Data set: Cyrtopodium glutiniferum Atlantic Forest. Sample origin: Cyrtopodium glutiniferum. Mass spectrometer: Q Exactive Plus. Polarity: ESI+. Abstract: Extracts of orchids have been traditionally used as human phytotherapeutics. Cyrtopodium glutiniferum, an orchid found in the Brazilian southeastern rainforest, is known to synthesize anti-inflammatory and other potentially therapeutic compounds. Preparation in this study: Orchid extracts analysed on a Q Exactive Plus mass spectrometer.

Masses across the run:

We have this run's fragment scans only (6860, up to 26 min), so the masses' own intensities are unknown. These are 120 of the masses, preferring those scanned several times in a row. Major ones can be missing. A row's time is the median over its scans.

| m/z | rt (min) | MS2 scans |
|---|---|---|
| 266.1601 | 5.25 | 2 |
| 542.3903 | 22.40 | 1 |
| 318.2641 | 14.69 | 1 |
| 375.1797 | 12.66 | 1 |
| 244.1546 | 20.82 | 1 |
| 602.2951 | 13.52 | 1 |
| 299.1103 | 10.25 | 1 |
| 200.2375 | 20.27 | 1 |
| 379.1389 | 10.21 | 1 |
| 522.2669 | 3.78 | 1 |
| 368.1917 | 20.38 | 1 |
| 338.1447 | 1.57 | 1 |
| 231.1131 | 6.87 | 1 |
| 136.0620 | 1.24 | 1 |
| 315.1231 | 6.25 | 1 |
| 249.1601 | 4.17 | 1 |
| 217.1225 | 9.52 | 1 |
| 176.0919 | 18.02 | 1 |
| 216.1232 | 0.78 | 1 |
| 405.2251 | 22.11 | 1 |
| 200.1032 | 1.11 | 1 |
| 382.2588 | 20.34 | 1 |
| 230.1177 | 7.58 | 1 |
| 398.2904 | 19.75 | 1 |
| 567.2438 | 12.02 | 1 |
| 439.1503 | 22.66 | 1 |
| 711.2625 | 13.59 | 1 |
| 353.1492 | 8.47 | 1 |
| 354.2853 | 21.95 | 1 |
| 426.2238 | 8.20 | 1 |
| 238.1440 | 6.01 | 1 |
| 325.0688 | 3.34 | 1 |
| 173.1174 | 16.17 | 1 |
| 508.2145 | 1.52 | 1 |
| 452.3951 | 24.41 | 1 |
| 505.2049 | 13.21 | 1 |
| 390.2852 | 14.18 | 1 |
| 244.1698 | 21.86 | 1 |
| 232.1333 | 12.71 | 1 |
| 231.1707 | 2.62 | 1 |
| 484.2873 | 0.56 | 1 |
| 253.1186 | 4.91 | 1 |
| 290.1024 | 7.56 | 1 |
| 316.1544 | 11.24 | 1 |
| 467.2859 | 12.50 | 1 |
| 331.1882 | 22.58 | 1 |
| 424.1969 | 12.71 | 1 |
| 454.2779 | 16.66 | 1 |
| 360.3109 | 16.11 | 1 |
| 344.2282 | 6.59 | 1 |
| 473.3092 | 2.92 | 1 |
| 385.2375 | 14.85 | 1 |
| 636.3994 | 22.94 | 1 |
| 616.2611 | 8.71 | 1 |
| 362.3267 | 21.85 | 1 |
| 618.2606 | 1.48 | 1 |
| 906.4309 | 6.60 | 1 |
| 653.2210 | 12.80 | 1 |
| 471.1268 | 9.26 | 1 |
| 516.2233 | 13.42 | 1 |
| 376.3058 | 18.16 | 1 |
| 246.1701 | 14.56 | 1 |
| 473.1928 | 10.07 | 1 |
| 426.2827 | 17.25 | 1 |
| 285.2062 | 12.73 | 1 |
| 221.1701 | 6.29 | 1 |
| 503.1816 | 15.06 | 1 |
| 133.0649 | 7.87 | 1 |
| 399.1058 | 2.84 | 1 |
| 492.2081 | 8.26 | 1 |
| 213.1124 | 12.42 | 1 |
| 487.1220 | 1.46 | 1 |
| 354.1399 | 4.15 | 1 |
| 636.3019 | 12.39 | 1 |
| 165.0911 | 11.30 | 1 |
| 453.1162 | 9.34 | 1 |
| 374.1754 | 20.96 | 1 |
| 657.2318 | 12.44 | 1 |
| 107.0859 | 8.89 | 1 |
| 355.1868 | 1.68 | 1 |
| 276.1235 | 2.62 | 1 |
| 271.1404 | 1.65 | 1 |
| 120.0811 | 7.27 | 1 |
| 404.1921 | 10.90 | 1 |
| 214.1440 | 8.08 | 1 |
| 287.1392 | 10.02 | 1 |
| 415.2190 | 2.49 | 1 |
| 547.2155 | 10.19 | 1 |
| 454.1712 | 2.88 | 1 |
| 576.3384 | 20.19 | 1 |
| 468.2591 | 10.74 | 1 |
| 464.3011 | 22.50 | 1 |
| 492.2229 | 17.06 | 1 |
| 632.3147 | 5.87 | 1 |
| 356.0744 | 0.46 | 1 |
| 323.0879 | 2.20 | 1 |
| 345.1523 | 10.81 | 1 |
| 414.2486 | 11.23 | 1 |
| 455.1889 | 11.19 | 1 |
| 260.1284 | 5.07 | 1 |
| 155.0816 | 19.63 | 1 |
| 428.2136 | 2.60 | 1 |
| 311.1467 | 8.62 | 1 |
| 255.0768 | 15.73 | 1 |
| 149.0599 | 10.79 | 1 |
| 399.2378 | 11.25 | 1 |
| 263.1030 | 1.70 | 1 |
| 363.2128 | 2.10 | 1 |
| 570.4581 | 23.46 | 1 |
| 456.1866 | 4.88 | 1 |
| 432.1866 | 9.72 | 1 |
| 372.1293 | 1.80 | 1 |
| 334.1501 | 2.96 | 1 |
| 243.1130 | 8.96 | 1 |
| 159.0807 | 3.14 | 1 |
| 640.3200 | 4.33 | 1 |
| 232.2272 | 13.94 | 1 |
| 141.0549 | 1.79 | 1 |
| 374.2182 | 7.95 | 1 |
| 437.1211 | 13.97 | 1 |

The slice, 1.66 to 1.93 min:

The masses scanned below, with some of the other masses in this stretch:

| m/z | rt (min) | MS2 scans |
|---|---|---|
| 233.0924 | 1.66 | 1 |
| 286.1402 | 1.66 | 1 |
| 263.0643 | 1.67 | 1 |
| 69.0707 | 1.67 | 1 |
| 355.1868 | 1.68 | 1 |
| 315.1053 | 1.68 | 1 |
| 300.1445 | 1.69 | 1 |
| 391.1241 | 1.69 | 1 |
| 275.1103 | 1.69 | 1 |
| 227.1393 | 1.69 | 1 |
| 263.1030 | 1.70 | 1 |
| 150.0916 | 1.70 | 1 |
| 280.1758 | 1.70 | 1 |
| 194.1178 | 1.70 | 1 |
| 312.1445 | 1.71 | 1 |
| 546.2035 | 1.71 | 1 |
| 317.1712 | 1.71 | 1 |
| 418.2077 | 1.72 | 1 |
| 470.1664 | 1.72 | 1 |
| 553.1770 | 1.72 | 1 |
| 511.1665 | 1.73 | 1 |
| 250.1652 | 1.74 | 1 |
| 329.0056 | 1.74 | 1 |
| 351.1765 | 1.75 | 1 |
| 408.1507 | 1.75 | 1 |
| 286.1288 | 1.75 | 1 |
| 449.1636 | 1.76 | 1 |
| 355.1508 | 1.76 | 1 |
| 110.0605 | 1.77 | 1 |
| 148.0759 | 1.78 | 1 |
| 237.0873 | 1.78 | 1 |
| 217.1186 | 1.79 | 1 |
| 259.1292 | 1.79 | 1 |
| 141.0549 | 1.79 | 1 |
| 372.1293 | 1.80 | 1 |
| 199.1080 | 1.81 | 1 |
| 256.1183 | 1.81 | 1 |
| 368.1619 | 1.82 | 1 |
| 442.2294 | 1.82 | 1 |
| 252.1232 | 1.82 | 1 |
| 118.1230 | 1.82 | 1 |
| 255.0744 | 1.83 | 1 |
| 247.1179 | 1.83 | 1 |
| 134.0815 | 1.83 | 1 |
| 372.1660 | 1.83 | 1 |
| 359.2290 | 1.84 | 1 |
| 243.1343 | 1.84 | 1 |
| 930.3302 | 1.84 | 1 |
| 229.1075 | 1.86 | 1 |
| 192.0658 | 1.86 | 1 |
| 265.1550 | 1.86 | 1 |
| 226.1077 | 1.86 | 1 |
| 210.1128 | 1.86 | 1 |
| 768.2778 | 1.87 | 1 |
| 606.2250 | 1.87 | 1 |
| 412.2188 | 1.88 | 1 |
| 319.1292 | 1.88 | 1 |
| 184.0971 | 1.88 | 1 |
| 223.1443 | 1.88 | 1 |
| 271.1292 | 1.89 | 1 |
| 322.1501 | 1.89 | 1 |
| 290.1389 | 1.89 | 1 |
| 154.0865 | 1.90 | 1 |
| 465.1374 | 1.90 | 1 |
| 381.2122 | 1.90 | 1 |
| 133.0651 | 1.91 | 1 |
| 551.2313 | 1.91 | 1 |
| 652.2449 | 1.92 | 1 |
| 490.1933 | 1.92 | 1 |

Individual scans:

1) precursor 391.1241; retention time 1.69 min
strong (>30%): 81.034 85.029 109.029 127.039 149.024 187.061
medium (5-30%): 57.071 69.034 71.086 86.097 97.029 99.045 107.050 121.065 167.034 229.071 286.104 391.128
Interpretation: Ion C16H23O11+, likely [M+H]+ of C16H22O11; structure open. Estimated probability 0.74.
Peaks:
  57.071 = C4H9+
  69.034 = C4H5O+
  71.086 = C5H11+
  81.034 = C5H5O+
  85.029 = C4H5O2+
  97.029 = C5H5O2+
  99.045 = C5H7O2+
  107.050 = C7H7O+
  109.029 = C6H5O2+
  121.065 = C8H9O+
  127.039 = C6H7O3+
  149.024 = C8H5O3+
  167.034 = C8H7O4+
  187.061 = C8H11O5+
  229.071 = C10H13O6+ (C6H10O5 lost)
  391.128 = precursor

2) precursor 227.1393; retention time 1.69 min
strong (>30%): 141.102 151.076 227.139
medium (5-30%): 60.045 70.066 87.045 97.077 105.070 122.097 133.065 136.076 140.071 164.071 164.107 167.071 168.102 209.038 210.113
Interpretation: Ion C11H19N2O3+, likely [M+NH4]+ of C11H15NO3; structure open. Estimated probability 0.83.
Peaks:
  60.045 = C2H6NO+ (C9H13NO2 lost)
  70.066 = C4H8N+ (C7H11NO3 lost)
  87.045 = C4H7O2+ (C7H12N2O lost)
  97.077 = C5H9N2+ (C6H10O3 lost)
  105.070 = C8H9+ (C3H10N2O3 lost)
  122.097 = C8H12N+ (C3H7NO3 lost)
  133.065 = C9H9O+
  136.076 = C8H10NO+ (C3H9NO2 lost)
  140.071 = C7H10NO2+ (C4H9NO lost)
  141.102 = C7H13N2O+ (C4H6O2 lost)
  151.076 = C9H11O2+ (C2H8N2O lost)
  164.071 = C9H10NO2+
  164.107 = C10H14NO+ (CH5NO2 lost)
  167.071 = C9H11O3+ (C2H8N2 lost)
  168.102 = C9H14NO2+ (C2H5NO lost)
  210.113 = C11H16NO3+ (NH3 lost)
  227.139 = precursor
Ranked candidates for C11H15NO3 [M+NH4]+:
  32% 2-acetamido-3-cyclohexa-1,4-dien-1-ylpropanoic acid, CC(=O)NC(CC1=CCC=CC1)C(=O)O
  68% other

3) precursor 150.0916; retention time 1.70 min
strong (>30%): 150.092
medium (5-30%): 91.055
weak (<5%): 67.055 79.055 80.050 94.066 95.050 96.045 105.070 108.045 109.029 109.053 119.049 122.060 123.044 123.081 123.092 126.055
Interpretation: Composition C9H12NO+; not identified further. Estimated probability 1.00.
Peaks:
  67.055 = C5H7+ (C4H5NO lost)
  79.055 = C6H7+ (C3H5NO lost)
  80.050 = C5H6N+ (C4H6O lost)
  91.055 = C7H7+ (C2H5NO lost)
  94.066 = C6H8N+ (C3H4O lost)
  95.050 = C6H7O+ (C3H5N lost)
  96.045 = C5H6NO+ (C4H6 lost)
  105.070 = C8H9+ (CH3NO lost)
  108.045 = C6H6NO+ (C3H6 lost)
  109.053 = C6H7NO+•
  119.049 = C8H7O+ (CH5N lost)
  122.060 = C7H8NO+ (C2H4 lost)
  123.081 = C8H11O+ (HCN lost)
  150.092 = precursor

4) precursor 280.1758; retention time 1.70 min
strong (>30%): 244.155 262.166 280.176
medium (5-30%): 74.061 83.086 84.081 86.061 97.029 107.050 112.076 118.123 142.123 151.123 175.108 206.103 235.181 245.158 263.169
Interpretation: Ion C12H26NO6+, likely [M+H]+ of C12H25NO6; structure open. Estimated probability 0.91.
Peaks:
  74.061 = C3H8NO+
  83.086 = C6H11+ (C6H15NO6 lost)
  84.081 = C5H10N+ (C7H16O6 lost)
  86.061 = C4H8NO+ (C8H18O5 lost)
  97.029 = C5H5O2+
  107.050 = C7H7O+
  112.076 = C6H10NO+
  118.123 = C6H16NO+ (C6H10O5 lost)
  142.123 = C8H16NO+ (C4H10O5 lost)
  206.103 = C8H16NO5+ (C4H10O lost)
  244.155 = C12H22NO4+ (2 H2O lost)
  262.166 = C12H24NO5+ (H2O lost)
  280.176 = precursor

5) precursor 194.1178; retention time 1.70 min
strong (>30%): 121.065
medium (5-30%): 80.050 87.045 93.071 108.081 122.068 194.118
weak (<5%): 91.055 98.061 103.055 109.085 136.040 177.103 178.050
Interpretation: Ion C11H16NO2+, likely [M+H]+ of C11H15NO2; structure open. Estimated probability 0.93.
Peaks:
  80.050 = C5H6N+ (C6H10O2 lost)
  87.045 = C4H7O2+ (C7H9N lost)
  93.071 = C7H9+ (C4H7NO2 lost)
  108.081 = C7H10N+ (C4H6O2 lost)
  121.065 = C8H9O+ (C3H7NO lost)
  194.118 = precursor

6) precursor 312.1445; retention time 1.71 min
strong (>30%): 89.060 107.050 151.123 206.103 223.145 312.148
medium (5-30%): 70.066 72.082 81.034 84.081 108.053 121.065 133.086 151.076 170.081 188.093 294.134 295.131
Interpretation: Mass differences fit H2O to 294.134. Low-mass fragments fit 170.081 C8H12NO3+, 151.123 C9H15N2+, 151.076 C9H11O2+, 133.086 C6H13O3+, 121.065 C8H9O+, 107.050 C7H7O+, 89.060 C4H9O2+, 84.081 C5H10N+, 81.034 C5H5O+, 72.082 C4H10N+, 70.066 C4H8N+. Often a marker: 133.086 (polyethylene glycol unit), 89.060 (polyethylene glycol unit), 70.066 (proline immonium); isomers are possible.

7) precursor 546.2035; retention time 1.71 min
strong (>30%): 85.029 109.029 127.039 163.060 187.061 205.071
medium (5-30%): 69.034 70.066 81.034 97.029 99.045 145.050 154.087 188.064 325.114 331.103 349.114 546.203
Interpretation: Ion C20H36NO16+, likely [M+NH4]+ of C20H32O16; structure open. Estimated probability 0.93.
Peaks:
  69.034 = C4H5O+
  81.034 = C5H5O+
  85.029 = C4H5O2+
  97.029 = C5H5O2+
  99.045 = C5H7O2+
  109.029 = C6H5O2+
  127.039 = C6H7O3+
  145.050 = C6H9O4+
  154.087 = C8H12NO2+
  163.060 = C6H11O5+
  187.061 = C8H11O5+
  205.071 = C8H13O6+
  325.114 = C12H21O10+
  349.114 = C14H21O10+ (C6H15NO6 lost)
  546.203 = precursor

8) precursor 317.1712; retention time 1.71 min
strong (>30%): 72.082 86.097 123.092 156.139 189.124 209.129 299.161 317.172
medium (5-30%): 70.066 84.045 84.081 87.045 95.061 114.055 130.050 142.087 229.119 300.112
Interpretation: Ion C14H25N2O6+, likely [M+H]+ of C14H24N2O6; structure open. Estimated probability 0.79.
Peaks:
  70.066 = C4H8N+
  72.082 = C4H10N+
  84.045 = C4H6NO+
  84.081 = C5H10N+
  86.097 = C5H12N+
  87.045 = C4H7O2+
  95.061 = C5H7N2+
  114.055 = C5H8NO2+
  123.092 = C7H11N2+ (C7H14O6 lost)
  130.050 = C5H8NO3+ (C9H17NO3 lost)
  142.087 = C7H12NO2+ (C7H13NO4 lost)
  156.139 = C9H18NO+ (C5H7NO5 lost)
  189.124 = C8H17N2O3+ (C6H8O3 lost)
  209.129 = C11H17N2O2+ (C3H8O4 lost)
  229.119 = C10H17N2O4+ (C4H8O2 lost)
  299.161 = C14H23N2O5+ (H2O lost)
  317.172 = precursor

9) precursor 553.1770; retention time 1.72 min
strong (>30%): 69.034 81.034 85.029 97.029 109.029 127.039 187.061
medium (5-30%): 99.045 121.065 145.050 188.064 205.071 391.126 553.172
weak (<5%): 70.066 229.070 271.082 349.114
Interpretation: Composition C22H33O16+; not identified further. Estimated probability 0.97.
Peaks:
  69.034 = C4H5O+
  81.034 = C5H5O+
  85.029 = C4H5O2+
  97.029 = C5H5O2+
  99.045 = C5H7O2+
  109.029 = C6H5O2+
  121.065 = C8H9O+
  127.039 = C6H7O3+
  145.050 = C6H9O4+
  187.061 = C8H11O5+
  205.071 = C8H13O6+
  271.082 = C12H15O7+
  391.126 = C16H23O11+ (C6H10O5 lost)
  553.172 = precursor

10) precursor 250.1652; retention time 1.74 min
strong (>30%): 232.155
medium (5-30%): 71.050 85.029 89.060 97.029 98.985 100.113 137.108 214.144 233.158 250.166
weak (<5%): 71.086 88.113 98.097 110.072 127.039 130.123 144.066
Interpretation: Ion C11H24NO5+, likely [M+H]+ of C11H23NO5; structure open. Estimated probability 0.99. Likely class: Organooxygen compounds.
Peaks:
  71.050 = C4H7O+ (C7H17NO4 lost)
  71.086 = C5H11+ (C6H13NO5 lost)
  85.029 = C4H5O2+
  89.060 = C4H9O2+ (C7H15NO3 lost)
  97.029 = C5H5O2+
  98.097 = C6H12N+ (C5H12O5 lost)
  100.113 = C6H14N+ (C5H10O5 lost)
  214.144 = C11H20NO3+ (2 H2O lost)
  232.155 = C11H22NO4+ (H2O lost)
  250.166 = precursor

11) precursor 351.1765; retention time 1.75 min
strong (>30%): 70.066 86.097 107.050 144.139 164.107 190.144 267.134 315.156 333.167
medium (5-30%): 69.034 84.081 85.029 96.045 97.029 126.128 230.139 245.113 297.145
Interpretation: Ion C14H27N2O8+, likely [M+H]+ of C14H26N2O8; structure open. Estimated probability 0.92. Likely class: Carboxylic acids and derivatives.
Peaks:
  69.034 = C4H5O+
  70.066 = C4H8N+
  84.081 = C5H10N+
  85.029 = C4H5O2+
  86.097 = C5H12N+
  96.045 = C5H6NO+
  97.029 = C5H5O2+
  107.050 = C7H7O+
  126.128 = C8H16N+
  144.139 = C8H18NO+
  164.107 = C10H14NO+
  190.144 = C9H20NO3+ (C5H7NO5 lost)
  230.139 = C11H20NO4+ (C3H7NO4 lost)
  245.113 = C10H17N2O5+ (C4H10O3 lost)
  267.134 = C13H19N2O4+
  315.156 = C14H23N2O6+ (2 H2O lost)
  333.167 = C14H25N2O7+ (H2O lost)

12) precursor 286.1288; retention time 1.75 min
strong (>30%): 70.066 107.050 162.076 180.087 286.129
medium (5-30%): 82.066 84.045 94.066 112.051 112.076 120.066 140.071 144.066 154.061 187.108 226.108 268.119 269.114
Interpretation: Ion C13H20NO6+, likely [M+H]+ of C13H19NO6; structure open. Estimated probability 0.97.
Peaks:
  70.066 = C4H8N+
  82.066 = C5H8N+
  84.045 = C4H6NO+
  94.066 = C6H8N+ (C7H12O6 lost)
  107.050 = C7H7O+ (C6H13NO5 lost)
  112.076 = C6H10NO+ (C7H10O5 lost)
  120.066 = C4H10NO3+ (C9H10O3 lost)
  140.071 = C7H10NO2+ (C6H10O4 lost)
  144.066 = C6H10NO3+ (C7H10O3 lost)
  162.076 = C6H12NO4+ (C7H8O2 lost)
  180.087 = C6H14NO5+ (C7H6O lost)
  226.108 = C11H16NO4+ (C2H4O2 lost)
  268.119 = C13H18NO5+ (H2O lost)
  286.129 = precursor

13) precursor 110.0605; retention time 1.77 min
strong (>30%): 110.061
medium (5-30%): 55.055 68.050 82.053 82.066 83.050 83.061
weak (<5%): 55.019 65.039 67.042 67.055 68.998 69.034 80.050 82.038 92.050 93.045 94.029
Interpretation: Composition C6H8NO+; not identified further. Estimated probability 0.95.
Peaks:
  55.019 = C3H3O+ (C3H5N lost)
  55.055 = C4H7+ (C2HNO lost)
  65.039 = C5H5+ (CH3NO lost)
  67.055 = C5H7+ (HNCO lost)
  68.050 = C4H6N+ (C2H2O lost)
  69.034 = C4H5O+ (C2H3N lost)
  80.050 = C5H6N+ (CH2O lost)
  82.066 = C5H8N+ (CO lost)
  83.050 = C5H7O+ (HCN lost)
  92.050 = C6H6N+ (H2O lost)
  94.029 = C5H4NO+ (CH4 lost)
  110.061 = precursor

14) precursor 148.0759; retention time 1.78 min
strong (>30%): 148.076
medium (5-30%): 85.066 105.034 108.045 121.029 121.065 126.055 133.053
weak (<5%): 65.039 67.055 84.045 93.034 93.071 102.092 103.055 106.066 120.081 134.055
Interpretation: Composition C9H10NO+; not identified further. Estimated probability 0.97.
Peaks:
  65.039 = C5H5+ (C4H5NO lost)
  67.055 = C5H7+ (C4H3NO lost)
  84.045 = C4H6NO+ (C5H4 lost)
  93.034 = C6H5O+ (C3H5N lost)
  93.071 = C7H9+ (C2HNO lost)
  103.055 = C8H7+ (CH3NO lost)
  105.034 = C7H5O+ (C2H5N lost)
  106.066 = C7H8N+ (C2H2O lost)
  108.045 = C6H6NO+ (C3H4 lost)
  120.081 = C8H10N+ (CO lost)
  121.065 = C8H9O+ (HCN lost)
  133.053 = C8H7NO+•
  148.076 = precursor

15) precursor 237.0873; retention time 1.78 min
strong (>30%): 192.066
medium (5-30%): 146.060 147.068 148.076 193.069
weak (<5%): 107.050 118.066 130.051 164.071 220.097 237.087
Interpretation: Ion C11H13N2O4+, likely [M+H]+ of C11H12N2O4; structure open. Estimated probability 0.84.
Peaks:
  118.066 = C8H8N+ (C3H5NO4 lost)
  146.060 = C9H8NO+ (C2H5NO3 lost)
  148.076 = C9H10NO+ (C2H3NO3 lost)
  192.066 = C10H10NO3+ (CH3NO lost)
  237.087 = precursor

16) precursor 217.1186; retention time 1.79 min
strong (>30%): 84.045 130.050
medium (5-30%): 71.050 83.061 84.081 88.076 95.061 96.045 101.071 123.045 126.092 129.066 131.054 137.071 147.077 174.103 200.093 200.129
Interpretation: [M+H]+ of C9H16N2O4; a weak lead is butyrylglutamine, CCCC(=O)NC(CCC(N)=O)C(=O)O or something close to it. Estimated probability 0.57. Likely class: Carboxylic acids and derivatives.
Peaks:
  71.050 = C4H7O+ (C5H10N2O3 lost)
  83.061 = C4H7N2+ (C5H10O4 lost)
  84.045 = C4H6NO+ (C5H11NO3 lost)
  84.081 = C5H10N+ (C4H7NO4 lost)
  88.076 = C4H10NO+ (C5H7NO3 lost)
  95.061 = C5H7N2+ (C4H10O4 lost)
  96.045 = C5H6NO+ (C4H11NO3 lost)
  101.071 = C4H9N2O+ (C5H8O3 lost)
  123.045 = C7H7O2+
  126.092 = C7H12NO+ (C2H5NO3 lost)
  129.066 = C5H9N2O2+ (C4H8O2 lost)
  130.050 = C5H8NO3+ (C4H9NO lost)
  137.071 = C7H9N2O+
  147.077 = C5H11N2O3+ (C4H6O lost)
  200.093 = C9H14NO4+ (NH3 lost)
Ranked candidates for C9H16N2O4 [M+H]+:
  18% butyrylglutamine, CCCC(=O)NC(CCC(N)=O)C(=O)O
  82% other

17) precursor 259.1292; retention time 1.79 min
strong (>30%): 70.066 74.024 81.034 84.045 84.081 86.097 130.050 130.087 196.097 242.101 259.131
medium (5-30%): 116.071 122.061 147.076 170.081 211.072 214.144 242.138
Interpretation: Ion C11H19N2O5+, likely [M+H]+ of C11H18N2O5; structure open. Estimated probability 0.83. Likely class: Carboxylic acids and derivatives.
Peaks:
  70.066 = C4H8N+ (C7H11NO5 lost)
  74.024 = C2H4NO2+ (C9H15NO3 lost)
  81.034 = C5H5O+ (C6H14N2O4 lost)
  84.045 = C4H6NO+ (C7H13NO4 lost)
  84.081 = C5H10N+ (C6H9NO5 lost)
  86.097 = C5H12N+ (C6H7NO5 lost)
  116.071 = C5H10NO2+ (C6H9NO3 lost)
  122.061 = C7H8NO+ (C4H11NO4 lost)
  130.050 = C5H8NO3+ (C6H11NO2 lost)
  130.087 = C6H12NO2+ (C5H7NO3 lost)
  147.076 = C5H11N2O3+ (C6H8O2 lost)
  196.097 = C10H14NO3+ (CH5NO2 lost)
  211.072 = C9H11N2O4+
  259.131 = precursor

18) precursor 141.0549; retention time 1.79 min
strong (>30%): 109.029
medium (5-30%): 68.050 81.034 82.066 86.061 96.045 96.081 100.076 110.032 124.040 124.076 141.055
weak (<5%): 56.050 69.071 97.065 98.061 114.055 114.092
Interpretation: Ion C7H9O3+, likely [M+H]+ of C7H8O3; structure open. Estimated probability 0.98.
Peaks:
  81.034 = C5H5O+ (C2H4O2 lost)
  109.029 = C6H5O2+ (CH4O lost)
  141.055 = precursor
Ranked candidates for C7H8O3 [M+H]+:
  16% 2-Methoxyhydroquinone, COc1cc(O)ccc1O
  12% 3-Methoxycatechol, COc1cccc(O)c1O
  4% 2-methoxyresorcinol, COc1c(O)cccc1O
  4% 4-methoxybenzene-1,3-diol, COc1ccc(O)cc1O
  64% other

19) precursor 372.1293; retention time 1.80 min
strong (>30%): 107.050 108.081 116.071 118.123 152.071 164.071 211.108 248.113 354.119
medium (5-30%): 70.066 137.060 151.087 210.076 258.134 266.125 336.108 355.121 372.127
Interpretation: Composition C16H22NO9+; not identified further. Estimated probability 0.93.
Peaks:
  70.066 = C4H8N+
  107.050 = C7H7O+
  108.081 = C7H10N+
  116.071 = C5H10NO2+
  118.123 = C6H16NO+
  137.060 = C8H9O2+
  152.071 = C8H10NO2+
  164.071 = C9H10NO2+
  210.076 = C10H12NO4+ (C6H10O5 lost)
  248.113 = C10H18NO6+ (C6H4O3 lost)
  258.134 = C12H20NO5+ (C4H2O4 lost)
  336.108 = C16H18NO7+ (2 H2O lost)
  354.119 = C16H20NO8+ (H2O lost)
  372.127 = precursor

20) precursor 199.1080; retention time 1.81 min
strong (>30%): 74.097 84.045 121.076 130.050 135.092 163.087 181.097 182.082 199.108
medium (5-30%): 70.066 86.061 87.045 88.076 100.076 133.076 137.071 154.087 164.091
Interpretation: Appears at about the same time as scan 16, and together they fit one molecule, C9H16N2O4, as [M+H]+ there and [M+H-H2O]+ here. The ion is then C9H15N2O3+.
Peaks:
  70.066 = C4H8N+ (C5H7NO3 lost)
  74.097 = C4H12N+ (C5H3NO3 lost)
  84.045 = C4H6NO+ (C5H9NO2 lost)
  86.061 = C4H8NO+ (C5H7NO2 lost)
  87.045 = C4H7O2+ (C5H8N2O lost)
  88.076 = C4H10NO+ (C5H5NO2 lost)
  100.076 = C5H10NO+ (C4H5NO2 lost)
  121.076 = C7H9N2+ (C2H6O3 lost)
  130.050 = C5H8NO3+ (C4H7N lost)
  133.076 = C8H9N2+
  135.092 = C8H11N2+ (CH2O2 + H2O lost)
  137.071 = C7H9N2O+ (C2H6O2 lost)
  154.087 = C8H12NO2+ (CH3NO lost)
  163.087 = C9H11N2O+ (2 H2O lost)
  181.097 = C9H13N2O2+ (H2O lost)
  182.082 = C9H12NO3+ (NH3 lost)
  199.108 = precursor
Ranked candidates for C9H14N2O3 [M+H]+:
  32% 2-Methyl-3-(2',3',4'-trihydroxybutyl)pyrazine, Cc1nccnc1CC(O)C(O)CO
  11% 4-(6-methylpyrazin-2-yl)butane-1,2,3-triol, Cc1cncc(CC(O)C(O)CO)n1
  57% other

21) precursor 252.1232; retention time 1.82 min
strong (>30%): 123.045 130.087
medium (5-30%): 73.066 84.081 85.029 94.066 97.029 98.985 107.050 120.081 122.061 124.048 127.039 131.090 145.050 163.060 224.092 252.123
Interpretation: Ion C13H18NO4+, likely [M+H]+ of C13H17NO4; structure open. Estimated probability 0.97.
Peaks:
  73.066 = C4H9O+ (C9H9NO3 lost)
  84.081 = C5H10N+ (C8H8O4 lost)
  85.029 = C4H5O2+ (C9H13NO2 lost)
  94.066 = C6H8N+ (C7H10O4 lost)
  97.029 = C5H5O2+ (C8H13NO2 lost)
  107.050 = C7H7O+ (C6H11NO3 lost)
  120.081 = C8H10N+ (C5H8O4 lost)
  122.061 = C7H8NO+ (C6H10O3 lost)
  123.045 = C7H7O2+ (C6H11NO2 lost)
  127.039 = C6H7O3+ (C7H11NO lost)
  130.087 = C6H12NO2+ (C7H6O2 lost)
  145.050 = C6H9O4+ (C7H9N lost)
  224.092 = C11H14NO4+ (C2H4 lost)
  252.123 = precursor

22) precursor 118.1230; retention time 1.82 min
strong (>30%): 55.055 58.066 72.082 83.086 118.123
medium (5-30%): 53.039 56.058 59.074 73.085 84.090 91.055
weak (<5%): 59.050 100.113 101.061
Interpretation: Ion C6H16NO+, likely [M+H]+ of C6H15NO; structure open. Estimated probability 0.97.
Peaks:
  53.039 = C4H5+
  55.055 = C4H7+
  58.066 = C3H8N+ (C3H8O lost)
  72.082 = C4H10N+ (C2H6O lost)
  83.086 = C6H11+ (H2O + NH3 lost)
  118.123 = precursor
Ranked candidates for C6H15NO [M+H]+:
  10% 6-Amino-1-hexanol, NCCCCCCO
  90% other

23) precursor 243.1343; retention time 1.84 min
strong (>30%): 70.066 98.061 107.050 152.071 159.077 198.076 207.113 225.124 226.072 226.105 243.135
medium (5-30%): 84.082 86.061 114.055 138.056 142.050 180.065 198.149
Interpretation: Composition C11H19N2O4+; not identified further. Estimated probability 0.96.
Peaks:
  70.066 = C4H8N+ (C7H11NO4 lost)
  84.082 = C5H10N+ (C6H9NO4 lost)
  86.061 = C4H8NO+ (C7H11NO3 lost)
  98.061 = C5H8NO+ (C6H11NO3 lost)
  107.050 = C7H7O+ (C4H12N2O3 lost)
  114.055 = C5H8NO2+ (C6H11NO2 lost)
  138.056 = C7H8NO2+ (C4H11NO2 lost)
  142.050 = C6H8NO3+ (C5H11NO lost)
  152.071 = C8H10NO2+ (C3H9NO2 lost)
  159.077 = C6H11N2O3+ (C5H8O lost)
  180.065 = C9H10NO3+
  198.076 = C9H12NO4+ (C2H7N lost)
  207.113 = C11H15N2O2+ (2 H2O lost)
  225.124 = C11H17N2O3+ (H2O lost)
  243.135 = precursor

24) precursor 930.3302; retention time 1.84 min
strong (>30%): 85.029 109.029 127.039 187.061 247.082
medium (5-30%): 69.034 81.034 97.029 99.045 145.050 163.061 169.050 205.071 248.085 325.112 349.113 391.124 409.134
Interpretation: Ion C34H60NO28+, likely [M+NH4]+ of C34H56O28; structure open. Estimated probability 0.93.
Peaks:
  69.034 = C4H5O+
  81.034 = C5H5O+
  85.029 = C4H5O2+
  97.029 = C5H5O2+
  99.045 = C5H7O2+
  109.029 = C6H5O2+
  127.039 = C6H7O3+
  145.050 = C6H9O4+
  163.061 = C6H11O5+
  169.050 = C8H9O4+
  187.061 = C8H11O5+
  205.071 = C8H13O6+
  247.082 = C10H15O7+

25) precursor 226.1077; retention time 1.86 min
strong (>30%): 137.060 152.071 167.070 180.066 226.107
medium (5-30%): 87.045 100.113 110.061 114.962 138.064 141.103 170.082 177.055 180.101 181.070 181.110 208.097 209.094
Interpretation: Ion C11H16NO4+, likely [M+H]+ of C11H15NO4; structure open. Estimated probability 0.91.
Peaks:
  87.045 = C4H7O2+ (C7H9NO2 lost)
  110.061 = C6H8NO+ (C5H8O3 lost)
  137.060 = C8H9O2+ (C3H7NO2 lost)
  152.071 = C8H10NO2+ (C3H6O2 lost)
  167.070 = C9H11O3+ (C2H5NO lost)
  170.082 = C8H12NO3+ (C3H4O lost)
  177.055 = C10H9O3+
  180.066 = C9H10NO3+ (C2H6O lost)
  226.107 = precursor

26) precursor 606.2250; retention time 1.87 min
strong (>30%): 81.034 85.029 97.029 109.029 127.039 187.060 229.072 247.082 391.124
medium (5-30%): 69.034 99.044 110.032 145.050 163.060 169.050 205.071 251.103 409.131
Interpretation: Ion C22H40NO18+, likely [M+NH4]+ of C22H36O18; structure open. Estimated probability 0.97. Likely class: Organooxygen compounds.
Peaks:
  69.034 = C4H5O+
  81.034 = C5H5O+
  85.029 = C4H5O2+
  97.029 = C5H5O2+
  99.044 = C5H7O2+
  109.029 = C6H5O2+
  127.039 = C6H7O3+
  145.050 = C6H9O4+
  163.060 = C6H11O5+
  169.050 = C8H9O4+
  187.060 = C8H11O5+
  205.071 = C8H13O6+
  229.072 = C10H13O6+
  247.082 = C10H15O7+

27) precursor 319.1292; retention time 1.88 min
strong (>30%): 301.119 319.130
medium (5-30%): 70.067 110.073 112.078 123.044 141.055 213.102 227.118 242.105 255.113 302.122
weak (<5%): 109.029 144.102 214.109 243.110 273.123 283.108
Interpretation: Ion C16H19N2O5+, likely [M+H]+ of C16H18N2O5; structure open. Estimated probability 0.82.
Peaks:
  123.044 = C7H7O2+ (C9H12N2O3 lost)
  141.055 = C7H9O3+ (C9H10N2O2 lost)
  144.102 = C7H14NO2+ (C9H5NO3 lost)
  213.102 = C13H13N2O+ (C3H6O4 lost)
  227.118 = C14H15N2O+ (C2H4O4 lost)
  242.105 = C14H14N2O2+•
  255.113 = C15H15N2O2+ (CH2O2 + H2O lost)
  301.119 = C16H17N2O4+ (H2O lost)
  319.130 = precursor

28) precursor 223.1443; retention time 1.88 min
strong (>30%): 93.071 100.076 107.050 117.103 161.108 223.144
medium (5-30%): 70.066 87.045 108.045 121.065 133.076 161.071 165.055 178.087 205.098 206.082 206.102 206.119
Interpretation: Composition C12H19N2O2+; not identified further. Estimated probability 0.93.
Peaks:
  70.066 = C4H8N+ (C8H11NO2 lost)
  87.045 = C4H7O2+ (C8H12N2 lost)
  93.071 = C7H9+ (C5H10N2O2 lost)
  100.076 = C5H10NO+ (C7H9NO lost)
  107.050 = C7H7O+ (C5H12N2O lost)
  108.045 = C6H6NO+ (C6H13NO lost)
  117.103 = C5H13N2O+ (C7H6O lost)
  121.065 = C8H9O+ (C4H10N2O lost)
  133.076 = C8H9N2+ (C4H10O2 lost)
  161.071 = C9H9N2O+
  161.108 = C10H13N2+ (C2H6O2 lost)
  178.087 = C10H12NO2+ (C2H7N lost)
  206.119 = C12H16NO2+ (NH3 lost)
  223.144 = precursor

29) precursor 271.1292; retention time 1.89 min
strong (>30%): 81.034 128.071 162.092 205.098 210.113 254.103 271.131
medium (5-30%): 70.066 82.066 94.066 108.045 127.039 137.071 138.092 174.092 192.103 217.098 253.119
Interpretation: Composition C12H19N2O5+; not identified further. Estimated probability 0.97.
Peaks:
  70.066 = C4H8N+
  81.034 = C5H5O+ (C7H14N2O4 lost)
  82.066 = C5H8N+ (C7H11NO5 lost)
  94.066 = C6H8N+ (C6H11NO5 lost)
  108.045 = C6H6NO+ (C6H13NO4 lost)
  127.039 = C6H7O3+ (C6H12N2O2 lost)
  128.071 = C6H10NO2+ (C6H9NO3 lost)
  137.071 = C7H9N2O+ (C5H10O4 lost)
  138.092 = C8H12NO+ (C4H7NO4 lost)
  162.092 = C10H12NO+ (C2H7NO4 lost)
  174.092 = C11H12NO+
  192.103 = C11H14NO2+ (CH5NO3 lost)
  205.098 = C11H13N2O2+
  210.113 = C11H16NO3+ (CH3NO2 lost)
  217.098 = C12H13N2O2+ (3 H2O lost)
  253.119 = C12H17N2O4+ (H2O lost)
  254.103 = C12H16NO5+ (NH3 lost)
  271.131 = precursor

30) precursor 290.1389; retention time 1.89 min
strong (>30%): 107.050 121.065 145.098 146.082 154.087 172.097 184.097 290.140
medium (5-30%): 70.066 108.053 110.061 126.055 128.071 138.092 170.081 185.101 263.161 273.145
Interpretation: Composition C16H20NO4+; not identified further. Estimated probability 1.00.
Peaks:
  70.066 = C4H8N+
  107.050 = C7H7O+ (C9H13NO3 lost)
  110.061 = C6H8NO+ (C10H12O3 lost)
  121.065 = C8H9O+ (C8H11NO3 lost)
  126.055 = C6H8NO2+ (C10H12O2 lost)
  128.071 = C6H10NO2+ (C10H10O2 lost)
  138.092 = C8H12NO+ (C8H8O3 lost)
  146.082 = C6H12NO3+ (C10H8O lost)
  154.087 = C8H12NO2+ (C8H8O2 lost)
  170.081 = C8H12NO3+ (C8H8O lost)
  172.097 = C8H14NO3+ (C8H6O lost)
  184.097 = C9H14NO3+ (C7H6O lost)
  290.140 = precursor

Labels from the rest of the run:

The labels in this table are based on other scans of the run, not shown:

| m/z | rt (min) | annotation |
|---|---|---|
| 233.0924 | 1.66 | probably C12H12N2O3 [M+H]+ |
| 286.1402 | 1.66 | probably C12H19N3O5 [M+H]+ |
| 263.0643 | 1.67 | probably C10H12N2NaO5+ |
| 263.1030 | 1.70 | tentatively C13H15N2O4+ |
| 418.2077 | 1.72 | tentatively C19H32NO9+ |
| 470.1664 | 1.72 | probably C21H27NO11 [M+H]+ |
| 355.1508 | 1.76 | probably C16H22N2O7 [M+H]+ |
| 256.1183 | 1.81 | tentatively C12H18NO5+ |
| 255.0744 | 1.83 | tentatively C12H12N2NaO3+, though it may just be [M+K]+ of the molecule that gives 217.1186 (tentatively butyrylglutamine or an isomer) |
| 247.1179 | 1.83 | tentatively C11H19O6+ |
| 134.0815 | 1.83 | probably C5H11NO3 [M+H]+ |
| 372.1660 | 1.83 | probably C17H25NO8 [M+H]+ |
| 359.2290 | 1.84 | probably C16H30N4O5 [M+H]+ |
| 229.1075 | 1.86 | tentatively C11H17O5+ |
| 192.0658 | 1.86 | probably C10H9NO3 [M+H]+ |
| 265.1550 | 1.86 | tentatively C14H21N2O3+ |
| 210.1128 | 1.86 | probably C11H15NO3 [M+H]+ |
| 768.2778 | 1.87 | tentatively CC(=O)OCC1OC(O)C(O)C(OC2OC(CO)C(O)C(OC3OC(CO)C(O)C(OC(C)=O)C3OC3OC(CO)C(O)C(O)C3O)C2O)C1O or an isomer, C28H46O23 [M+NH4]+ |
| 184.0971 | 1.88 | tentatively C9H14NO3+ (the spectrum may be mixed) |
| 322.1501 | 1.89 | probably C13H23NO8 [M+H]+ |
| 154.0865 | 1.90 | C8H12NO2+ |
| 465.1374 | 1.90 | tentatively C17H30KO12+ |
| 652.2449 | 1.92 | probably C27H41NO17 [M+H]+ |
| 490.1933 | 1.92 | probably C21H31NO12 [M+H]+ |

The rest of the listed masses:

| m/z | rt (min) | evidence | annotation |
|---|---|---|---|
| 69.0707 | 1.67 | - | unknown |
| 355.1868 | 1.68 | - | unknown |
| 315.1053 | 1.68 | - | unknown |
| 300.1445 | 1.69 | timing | probably [M+H-NH3]+ of the molecule that gives 317.1712 (C14H24N2O6) |
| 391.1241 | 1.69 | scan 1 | probably C16H22O11 [M+H]+ |
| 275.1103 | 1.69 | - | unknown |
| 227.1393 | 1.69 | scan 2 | probably C11H15NO3 [M+NH4]+ |
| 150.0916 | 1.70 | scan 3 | C9H12NO+ |
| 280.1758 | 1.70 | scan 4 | probably C12H25NO6 [M+H]+ |
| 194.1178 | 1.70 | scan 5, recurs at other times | probably C11H15NO2 [M+H]+ (perhaps background, or a peak's tail) |
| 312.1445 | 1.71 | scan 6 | unknown |
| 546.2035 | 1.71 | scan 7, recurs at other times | probably C20H32O16 [M+NH4]+ (perhaps background, or a peak's tail) |
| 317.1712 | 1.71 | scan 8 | probably C14H24N2O6 [M+H]+ |
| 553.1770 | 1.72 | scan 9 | C22H33O16+ |
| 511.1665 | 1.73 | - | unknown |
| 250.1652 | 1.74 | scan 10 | probably C11H23NO5 [M+H]+ |
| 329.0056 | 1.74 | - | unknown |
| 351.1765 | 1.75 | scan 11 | probably C14H26N2O8 [M+H]+ |
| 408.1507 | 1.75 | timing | probably [M+NH4]+ of the molecule that gives 391.1241 (C16H22O11) |
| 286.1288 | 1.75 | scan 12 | probably C13H19NO6 [M+H]+ |
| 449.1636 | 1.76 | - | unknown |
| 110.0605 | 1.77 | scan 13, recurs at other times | C6H8NO+ (perhaps background, or a peak's tail) |
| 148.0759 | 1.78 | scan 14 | C9H10NO+ |
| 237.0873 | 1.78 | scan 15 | probably C11H12N2O4 [M+H]+ |
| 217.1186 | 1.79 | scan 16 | tentatively butyrylglutamine or an isomer, C9H16N2O4 [M+H]+ |
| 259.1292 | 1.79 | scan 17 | probably C11H18N2O5 [M+H]+ |
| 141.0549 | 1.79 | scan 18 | probably C7H8O3 [M+H]+ |
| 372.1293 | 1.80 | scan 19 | C16H22NO9+ |
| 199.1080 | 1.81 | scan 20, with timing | probably [M+H-H2O]+ of the molecule that gives 217.1186 (tentatively butyrylglutamine or an isomer) |
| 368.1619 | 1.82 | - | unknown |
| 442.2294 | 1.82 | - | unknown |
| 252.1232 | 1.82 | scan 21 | probably C13H17NO4 [M+H]+ |
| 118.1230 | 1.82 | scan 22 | probably C6H15NO [M+H]+ |
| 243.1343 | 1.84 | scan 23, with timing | probably [M+NH4]+ of the molecule that gives 226.1077 (C11H15NO4) |
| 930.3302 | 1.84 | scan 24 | probably C34H56O28 [M+NH4]+ |
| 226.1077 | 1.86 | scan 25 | probably C11H15NO4 [M+H]+ |
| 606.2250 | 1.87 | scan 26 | probably C22H36O18 [M+NH4]+ |
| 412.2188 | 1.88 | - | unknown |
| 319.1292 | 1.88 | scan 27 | probably C16H18N2O5 [M+H]+ |
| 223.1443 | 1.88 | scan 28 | C12H19N2O2+ |
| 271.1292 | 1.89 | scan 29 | C12H19N2O5+ |
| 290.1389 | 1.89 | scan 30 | C16H20NO4+ |
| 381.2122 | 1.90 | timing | probably [M+Na]+ of the molecule that gives 359.2290 (C16H30N4O5) |
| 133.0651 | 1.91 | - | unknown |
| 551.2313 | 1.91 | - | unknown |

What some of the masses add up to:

- At 1.69 min, 2 masses probably come from one molecule, C16H22O11: 391.1241 [M+H]+ and 408.1507 [M+NH4]+.
- At 1.71 min, 2 masses probably come from one molecule, C14H24N2O6: 317.1712 [M+H]+ and 300.1445 [M+H-NH3]+.
- At 1.79 min, 2 masses probably come from one molecule, tentatively butyrylglutamine or an isomer (C9H16N2O4): 217.1186 [M+H]+ and 199.1080 [M+H-H2O]+.
- At 1.84 min, 2 masses probably come from one molecule, C16H30N4O5: 359.2290 [M+H]+ and 381.2122 [M+Na]+.
- At 1.86 min, 2 masses probably come from one molecule, C11H15NO4: 226.1077 [M+H]+ and 243.1343 [M+NH4]+.